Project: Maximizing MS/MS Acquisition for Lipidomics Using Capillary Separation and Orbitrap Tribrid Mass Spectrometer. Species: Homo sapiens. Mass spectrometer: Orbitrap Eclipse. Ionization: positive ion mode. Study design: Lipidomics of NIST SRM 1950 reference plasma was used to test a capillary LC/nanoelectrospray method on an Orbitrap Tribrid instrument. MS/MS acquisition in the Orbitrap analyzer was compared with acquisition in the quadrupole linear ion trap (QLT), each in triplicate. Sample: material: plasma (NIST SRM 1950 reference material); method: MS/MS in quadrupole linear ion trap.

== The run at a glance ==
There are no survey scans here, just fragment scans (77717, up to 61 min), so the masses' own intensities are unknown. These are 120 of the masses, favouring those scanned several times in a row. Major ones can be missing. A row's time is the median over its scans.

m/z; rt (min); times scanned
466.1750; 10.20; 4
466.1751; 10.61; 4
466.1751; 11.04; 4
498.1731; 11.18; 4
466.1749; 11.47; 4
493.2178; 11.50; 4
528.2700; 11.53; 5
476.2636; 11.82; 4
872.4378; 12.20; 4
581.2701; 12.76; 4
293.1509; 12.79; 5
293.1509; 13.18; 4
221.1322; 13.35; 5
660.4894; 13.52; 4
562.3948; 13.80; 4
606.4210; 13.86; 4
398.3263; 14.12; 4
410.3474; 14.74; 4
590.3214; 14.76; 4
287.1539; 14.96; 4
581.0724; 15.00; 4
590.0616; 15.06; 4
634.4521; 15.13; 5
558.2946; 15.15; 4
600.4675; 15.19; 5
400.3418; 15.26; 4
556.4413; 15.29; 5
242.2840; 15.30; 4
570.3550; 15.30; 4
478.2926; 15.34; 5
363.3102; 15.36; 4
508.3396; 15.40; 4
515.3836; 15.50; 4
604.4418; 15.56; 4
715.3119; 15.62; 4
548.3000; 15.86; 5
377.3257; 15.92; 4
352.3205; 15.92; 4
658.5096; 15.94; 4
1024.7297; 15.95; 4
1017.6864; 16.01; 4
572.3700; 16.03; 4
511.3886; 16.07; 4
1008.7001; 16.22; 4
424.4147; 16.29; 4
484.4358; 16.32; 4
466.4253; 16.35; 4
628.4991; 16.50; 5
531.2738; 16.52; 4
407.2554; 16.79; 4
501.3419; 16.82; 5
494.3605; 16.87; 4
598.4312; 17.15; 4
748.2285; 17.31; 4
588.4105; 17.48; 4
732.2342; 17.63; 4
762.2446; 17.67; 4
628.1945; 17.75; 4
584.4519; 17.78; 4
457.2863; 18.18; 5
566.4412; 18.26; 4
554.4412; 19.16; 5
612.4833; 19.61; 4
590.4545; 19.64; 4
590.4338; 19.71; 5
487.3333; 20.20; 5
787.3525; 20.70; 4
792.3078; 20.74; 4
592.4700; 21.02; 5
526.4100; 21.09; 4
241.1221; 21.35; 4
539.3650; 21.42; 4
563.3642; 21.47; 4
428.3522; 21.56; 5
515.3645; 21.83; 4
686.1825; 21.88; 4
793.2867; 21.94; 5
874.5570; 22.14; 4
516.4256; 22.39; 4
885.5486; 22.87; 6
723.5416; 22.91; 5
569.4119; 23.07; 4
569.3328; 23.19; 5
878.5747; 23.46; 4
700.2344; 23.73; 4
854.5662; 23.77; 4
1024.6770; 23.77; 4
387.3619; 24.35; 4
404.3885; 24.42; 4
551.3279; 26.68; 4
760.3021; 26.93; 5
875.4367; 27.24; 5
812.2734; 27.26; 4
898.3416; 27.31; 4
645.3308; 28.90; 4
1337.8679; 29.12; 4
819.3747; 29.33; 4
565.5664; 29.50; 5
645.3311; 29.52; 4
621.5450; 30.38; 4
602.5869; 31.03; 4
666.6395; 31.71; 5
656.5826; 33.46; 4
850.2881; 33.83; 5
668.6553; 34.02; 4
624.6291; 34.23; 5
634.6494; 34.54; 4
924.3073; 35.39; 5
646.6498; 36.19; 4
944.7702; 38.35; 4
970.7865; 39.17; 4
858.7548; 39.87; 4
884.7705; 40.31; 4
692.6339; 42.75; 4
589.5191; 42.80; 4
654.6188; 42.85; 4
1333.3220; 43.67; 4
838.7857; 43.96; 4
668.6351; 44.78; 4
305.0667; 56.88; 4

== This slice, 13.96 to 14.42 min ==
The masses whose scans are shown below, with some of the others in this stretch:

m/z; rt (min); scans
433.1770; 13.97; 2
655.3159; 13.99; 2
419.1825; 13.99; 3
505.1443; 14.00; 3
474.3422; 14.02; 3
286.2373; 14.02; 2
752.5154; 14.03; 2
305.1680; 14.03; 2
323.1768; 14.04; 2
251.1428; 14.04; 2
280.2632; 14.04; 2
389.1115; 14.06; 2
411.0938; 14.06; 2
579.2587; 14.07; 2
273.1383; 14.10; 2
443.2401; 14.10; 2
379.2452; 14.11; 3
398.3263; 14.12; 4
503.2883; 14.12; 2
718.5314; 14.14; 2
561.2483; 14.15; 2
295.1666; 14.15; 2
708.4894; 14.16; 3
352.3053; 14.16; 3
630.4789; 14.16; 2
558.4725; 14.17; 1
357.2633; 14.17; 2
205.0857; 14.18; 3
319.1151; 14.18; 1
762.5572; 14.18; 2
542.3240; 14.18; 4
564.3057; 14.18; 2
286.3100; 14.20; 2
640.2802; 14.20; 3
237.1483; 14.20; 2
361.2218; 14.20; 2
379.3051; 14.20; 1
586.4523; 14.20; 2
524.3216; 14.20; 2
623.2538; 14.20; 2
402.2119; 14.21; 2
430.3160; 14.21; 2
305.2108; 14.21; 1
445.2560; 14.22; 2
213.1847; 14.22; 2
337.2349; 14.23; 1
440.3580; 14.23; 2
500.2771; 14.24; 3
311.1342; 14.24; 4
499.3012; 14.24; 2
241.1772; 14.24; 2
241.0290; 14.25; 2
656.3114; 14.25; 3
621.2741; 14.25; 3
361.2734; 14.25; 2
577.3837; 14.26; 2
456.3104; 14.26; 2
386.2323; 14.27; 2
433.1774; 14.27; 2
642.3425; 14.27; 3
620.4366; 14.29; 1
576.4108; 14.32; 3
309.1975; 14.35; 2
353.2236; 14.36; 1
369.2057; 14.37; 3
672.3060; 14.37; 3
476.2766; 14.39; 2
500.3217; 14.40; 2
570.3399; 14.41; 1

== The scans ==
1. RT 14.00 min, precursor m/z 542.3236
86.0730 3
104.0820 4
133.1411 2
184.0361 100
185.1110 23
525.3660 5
Ion C28H49NO7P+, likely [M+H]+ of C28H48NO7P; structure open. This scan alone may not settle the call. Confidence 0.90.
Annotated peaks:
  184.0361 C4H11NO5P+

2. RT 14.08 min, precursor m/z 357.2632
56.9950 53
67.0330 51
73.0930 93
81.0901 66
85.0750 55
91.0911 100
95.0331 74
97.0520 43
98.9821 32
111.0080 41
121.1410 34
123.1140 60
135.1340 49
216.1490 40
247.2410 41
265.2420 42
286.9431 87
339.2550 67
Best ion formula, uncertain: C20H37O5+.

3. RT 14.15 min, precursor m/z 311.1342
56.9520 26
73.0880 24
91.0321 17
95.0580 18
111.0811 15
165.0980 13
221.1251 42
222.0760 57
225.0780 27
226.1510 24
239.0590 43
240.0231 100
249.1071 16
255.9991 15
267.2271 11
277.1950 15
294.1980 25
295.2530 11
Likely siloxane background ion. This scan alone may not settle the call. Confidence 0.93.

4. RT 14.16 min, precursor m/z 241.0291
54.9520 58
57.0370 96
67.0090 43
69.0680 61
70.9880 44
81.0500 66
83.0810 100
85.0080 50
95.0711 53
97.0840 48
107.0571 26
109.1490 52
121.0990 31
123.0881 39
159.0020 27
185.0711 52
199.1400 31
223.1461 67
No formula scored well. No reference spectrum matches.

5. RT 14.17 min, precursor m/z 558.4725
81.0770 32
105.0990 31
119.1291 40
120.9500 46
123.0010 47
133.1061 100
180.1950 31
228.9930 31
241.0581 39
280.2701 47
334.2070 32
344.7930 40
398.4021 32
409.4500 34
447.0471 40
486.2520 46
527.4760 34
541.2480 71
No formula scored well. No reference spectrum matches.

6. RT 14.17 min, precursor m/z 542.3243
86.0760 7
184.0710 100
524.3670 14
Ion formula C28H49NO7P+; adduct and structure open. This scan alone may not settle the call.

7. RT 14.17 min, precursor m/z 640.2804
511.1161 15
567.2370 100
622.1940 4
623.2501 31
Formula candidates: C40H38N3O5+, score 0.14. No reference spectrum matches.

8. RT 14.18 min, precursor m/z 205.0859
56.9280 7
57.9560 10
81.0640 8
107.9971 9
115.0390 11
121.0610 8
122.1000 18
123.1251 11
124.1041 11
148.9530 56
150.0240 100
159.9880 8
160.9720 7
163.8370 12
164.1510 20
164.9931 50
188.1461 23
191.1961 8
No formula scored well. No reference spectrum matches.

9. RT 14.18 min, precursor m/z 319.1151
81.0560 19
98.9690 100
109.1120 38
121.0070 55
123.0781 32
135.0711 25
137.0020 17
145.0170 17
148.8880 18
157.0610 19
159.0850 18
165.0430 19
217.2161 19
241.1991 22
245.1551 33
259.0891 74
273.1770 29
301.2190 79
Best ion formula, uncertain: C15H20NaO6+.

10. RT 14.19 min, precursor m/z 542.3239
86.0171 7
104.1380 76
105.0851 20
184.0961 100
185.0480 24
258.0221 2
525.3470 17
Ion formula C28H49NO7P+; adduct and structure open. This scan alone may not settle the call.

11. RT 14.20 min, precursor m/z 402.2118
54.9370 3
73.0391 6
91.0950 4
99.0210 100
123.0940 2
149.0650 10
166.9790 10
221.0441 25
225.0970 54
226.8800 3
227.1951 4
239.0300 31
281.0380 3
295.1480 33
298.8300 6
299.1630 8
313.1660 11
Likely siloxane background ion. This scan alone may not settle the call. Confidence 0.93.

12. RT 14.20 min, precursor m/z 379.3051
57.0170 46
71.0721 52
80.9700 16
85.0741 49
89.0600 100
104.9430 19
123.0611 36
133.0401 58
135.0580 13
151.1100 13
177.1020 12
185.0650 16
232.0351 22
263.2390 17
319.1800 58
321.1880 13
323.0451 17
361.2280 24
No formula scored well. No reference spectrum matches.

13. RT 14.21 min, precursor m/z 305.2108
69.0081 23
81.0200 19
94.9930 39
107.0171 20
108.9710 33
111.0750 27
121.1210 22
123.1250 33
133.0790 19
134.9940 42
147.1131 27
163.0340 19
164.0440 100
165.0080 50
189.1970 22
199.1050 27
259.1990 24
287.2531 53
No formula scored well. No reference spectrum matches.

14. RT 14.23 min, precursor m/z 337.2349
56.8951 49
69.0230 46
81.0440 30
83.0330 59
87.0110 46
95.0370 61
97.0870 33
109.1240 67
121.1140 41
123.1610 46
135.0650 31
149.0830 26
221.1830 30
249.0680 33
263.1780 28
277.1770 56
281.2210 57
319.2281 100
No formula scored well. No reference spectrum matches.

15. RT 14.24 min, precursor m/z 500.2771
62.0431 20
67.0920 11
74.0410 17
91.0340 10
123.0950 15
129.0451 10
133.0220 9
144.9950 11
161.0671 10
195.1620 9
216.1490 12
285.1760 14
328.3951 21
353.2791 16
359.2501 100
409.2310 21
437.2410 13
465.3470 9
No formula scored well. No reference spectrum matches.

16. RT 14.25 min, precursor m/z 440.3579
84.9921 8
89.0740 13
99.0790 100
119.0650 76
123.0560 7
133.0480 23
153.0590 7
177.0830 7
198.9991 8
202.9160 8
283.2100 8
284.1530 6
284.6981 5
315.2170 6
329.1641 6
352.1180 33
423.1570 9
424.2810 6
Ion formula C22H50NO7+; adduct and structure open. This scan alone may not settle the call. Much of the strong signal is not assigned to this ion.

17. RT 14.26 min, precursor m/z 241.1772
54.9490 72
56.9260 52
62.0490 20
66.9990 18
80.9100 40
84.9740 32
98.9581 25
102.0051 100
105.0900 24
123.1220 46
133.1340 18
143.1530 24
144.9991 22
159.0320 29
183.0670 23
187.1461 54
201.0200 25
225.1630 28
Neutral losses: 3 H2O to 187.1461. No formula scored well. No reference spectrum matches.

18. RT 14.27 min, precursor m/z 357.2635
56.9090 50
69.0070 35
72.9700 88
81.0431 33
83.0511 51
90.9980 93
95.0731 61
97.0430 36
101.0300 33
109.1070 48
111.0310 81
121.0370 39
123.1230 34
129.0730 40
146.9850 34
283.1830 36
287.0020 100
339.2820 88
No formula scored well. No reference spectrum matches.

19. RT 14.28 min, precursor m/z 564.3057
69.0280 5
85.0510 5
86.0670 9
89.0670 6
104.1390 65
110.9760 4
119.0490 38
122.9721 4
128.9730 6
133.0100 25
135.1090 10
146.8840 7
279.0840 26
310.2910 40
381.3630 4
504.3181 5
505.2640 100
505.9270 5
Ion formula C28H48NNaO7P+; adduct and structure open. This scan alone may not settle the call.

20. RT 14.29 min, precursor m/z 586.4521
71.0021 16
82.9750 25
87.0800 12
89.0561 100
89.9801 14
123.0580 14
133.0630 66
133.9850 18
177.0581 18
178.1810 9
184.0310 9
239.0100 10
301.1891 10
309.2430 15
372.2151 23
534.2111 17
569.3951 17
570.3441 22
Ion formula C29H64NO10+; adduct and structure open. This scan alone may not settle the call. Much of the strong signal is not assigned to this ion.

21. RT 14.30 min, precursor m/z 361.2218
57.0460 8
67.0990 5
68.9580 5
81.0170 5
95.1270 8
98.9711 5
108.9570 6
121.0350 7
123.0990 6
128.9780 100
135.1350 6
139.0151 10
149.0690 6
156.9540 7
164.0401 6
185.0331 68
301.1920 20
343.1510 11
Ion formula C18H33O7+; adduct and structure open. This scan alone may not settle the call. Much of the strong signal is not assigned to this ion.

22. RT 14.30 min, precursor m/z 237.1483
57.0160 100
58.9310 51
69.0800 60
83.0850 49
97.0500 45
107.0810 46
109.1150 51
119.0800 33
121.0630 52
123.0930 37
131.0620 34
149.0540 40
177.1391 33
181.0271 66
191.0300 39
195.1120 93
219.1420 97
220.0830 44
Best ion formula, uncertain: C14H21O3+. Much of the strong signal is not assigned to this ion.

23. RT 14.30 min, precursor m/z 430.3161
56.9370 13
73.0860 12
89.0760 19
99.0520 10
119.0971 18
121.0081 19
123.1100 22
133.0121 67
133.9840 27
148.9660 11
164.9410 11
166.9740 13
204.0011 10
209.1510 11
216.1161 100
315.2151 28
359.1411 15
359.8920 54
Best ion formula, uncertain: C23H44NO6+. This scan alone may not settle the call.

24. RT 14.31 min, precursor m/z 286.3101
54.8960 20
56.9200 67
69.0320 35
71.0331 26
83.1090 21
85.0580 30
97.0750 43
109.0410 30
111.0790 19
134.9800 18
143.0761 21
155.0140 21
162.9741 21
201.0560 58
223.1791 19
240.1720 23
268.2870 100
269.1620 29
Best ion formula, uncertain: C18H40NO+. This scan alone may not settle the call. Much of the strong signal is not assigned to this ion.

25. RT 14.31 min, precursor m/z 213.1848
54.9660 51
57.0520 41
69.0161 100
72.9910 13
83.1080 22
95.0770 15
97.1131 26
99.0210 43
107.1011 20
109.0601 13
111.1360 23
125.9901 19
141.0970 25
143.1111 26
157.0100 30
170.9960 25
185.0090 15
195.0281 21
Best ion formula, uncertain: C13H25O2+. Much of the strong signal is not assigned to this ion.

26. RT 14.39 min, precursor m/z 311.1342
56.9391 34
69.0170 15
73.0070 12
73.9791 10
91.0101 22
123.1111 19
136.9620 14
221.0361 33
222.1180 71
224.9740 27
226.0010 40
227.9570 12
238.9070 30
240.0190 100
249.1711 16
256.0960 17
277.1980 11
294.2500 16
Likely siloxane background ion. This scan alone may not settle the call. Confidence 0.93.

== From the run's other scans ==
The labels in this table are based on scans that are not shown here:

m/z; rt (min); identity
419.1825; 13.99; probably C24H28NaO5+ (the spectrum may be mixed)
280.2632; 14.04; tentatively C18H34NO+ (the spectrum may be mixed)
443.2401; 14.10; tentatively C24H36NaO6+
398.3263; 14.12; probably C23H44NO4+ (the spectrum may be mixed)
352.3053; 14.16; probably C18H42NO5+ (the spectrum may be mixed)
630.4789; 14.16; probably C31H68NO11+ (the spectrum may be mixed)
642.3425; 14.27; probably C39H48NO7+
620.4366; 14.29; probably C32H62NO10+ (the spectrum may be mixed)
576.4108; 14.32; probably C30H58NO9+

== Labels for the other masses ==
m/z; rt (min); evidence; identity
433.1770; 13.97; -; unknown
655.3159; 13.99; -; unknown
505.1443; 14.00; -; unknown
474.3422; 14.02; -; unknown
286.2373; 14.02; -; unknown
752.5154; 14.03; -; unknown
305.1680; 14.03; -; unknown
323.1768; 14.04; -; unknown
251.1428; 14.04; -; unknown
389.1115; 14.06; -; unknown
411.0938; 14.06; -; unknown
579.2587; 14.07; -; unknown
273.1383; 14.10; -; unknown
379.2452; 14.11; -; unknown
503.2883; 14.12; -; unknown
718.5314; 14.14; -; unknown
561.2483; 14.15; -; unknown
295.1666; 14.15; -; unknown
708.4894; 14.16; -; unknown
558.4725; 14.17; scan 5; unknown
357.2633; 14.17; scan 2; tentatively C20H37O5+
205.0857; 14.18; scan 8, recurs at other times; unknown (perhaps background, or a peak's tail)
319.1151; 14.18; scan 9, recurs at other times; tentatively C15H20NaO6+ (perhaps background, or a peak's tail)
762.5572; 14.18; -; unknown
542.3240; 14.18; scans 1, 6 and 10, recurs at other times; probably C28H48NO7P [M+H]+ (perhaps background, or a peak's tail)
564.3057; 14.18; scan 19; probably C28H48NNaO7P+
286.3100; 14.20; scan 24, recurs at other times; tentatively C18H40NO+ (the spectrum may be mixed) (perhaps background, or a peak's tail)
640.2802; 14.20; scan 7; unknown
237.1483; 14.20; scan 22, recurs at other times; tentatively C14H21O3+ (the spectrum may be mixed) (perhaps background, or a peak's tail)
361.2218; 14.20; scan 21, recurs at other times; probably C18H33O7+ (the spectrum may be mixed) (perhaps background, or a peak's tail)
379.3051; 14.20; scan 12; unknown
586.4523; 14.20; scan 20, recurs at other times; probably C29H64NO10+ (the spectrum may be mixed) (perhaps background, or a peak's tail)
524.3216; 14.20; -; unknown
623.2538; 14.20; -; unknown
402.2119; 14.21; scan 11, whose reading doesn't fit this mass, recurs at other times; unknown (perhaps background, or a peak's tail)
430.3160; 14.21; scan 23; tentatively C23H44NO6+
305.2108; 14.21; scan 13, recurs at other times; unknown (perhaps background, or a peak's tail)
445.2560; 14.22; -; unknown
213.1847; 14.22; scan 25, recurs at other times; tentatively C13H25O2+ (the spectrum may be mixed) (perhaps background, or a peak's tail)
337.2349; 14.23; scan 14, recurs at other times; unknown (perhaps background, or a peak's tail)
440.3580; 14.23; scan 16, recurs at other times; probably C22H50NO7+ (the spectrum may be mixed) (perhaps background, or a peak's tail)
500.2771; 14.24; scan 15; unknown
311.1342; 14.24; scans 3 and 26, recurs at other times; probably a siloxane background ion (perhaps background, or a peak's tail)
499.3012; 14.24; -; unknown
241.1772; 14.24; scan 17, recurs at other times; unknown (perhaps background, or a peak's tail)
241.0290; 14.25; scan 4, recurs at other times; unknown (perhaps background, or a peak's tail)
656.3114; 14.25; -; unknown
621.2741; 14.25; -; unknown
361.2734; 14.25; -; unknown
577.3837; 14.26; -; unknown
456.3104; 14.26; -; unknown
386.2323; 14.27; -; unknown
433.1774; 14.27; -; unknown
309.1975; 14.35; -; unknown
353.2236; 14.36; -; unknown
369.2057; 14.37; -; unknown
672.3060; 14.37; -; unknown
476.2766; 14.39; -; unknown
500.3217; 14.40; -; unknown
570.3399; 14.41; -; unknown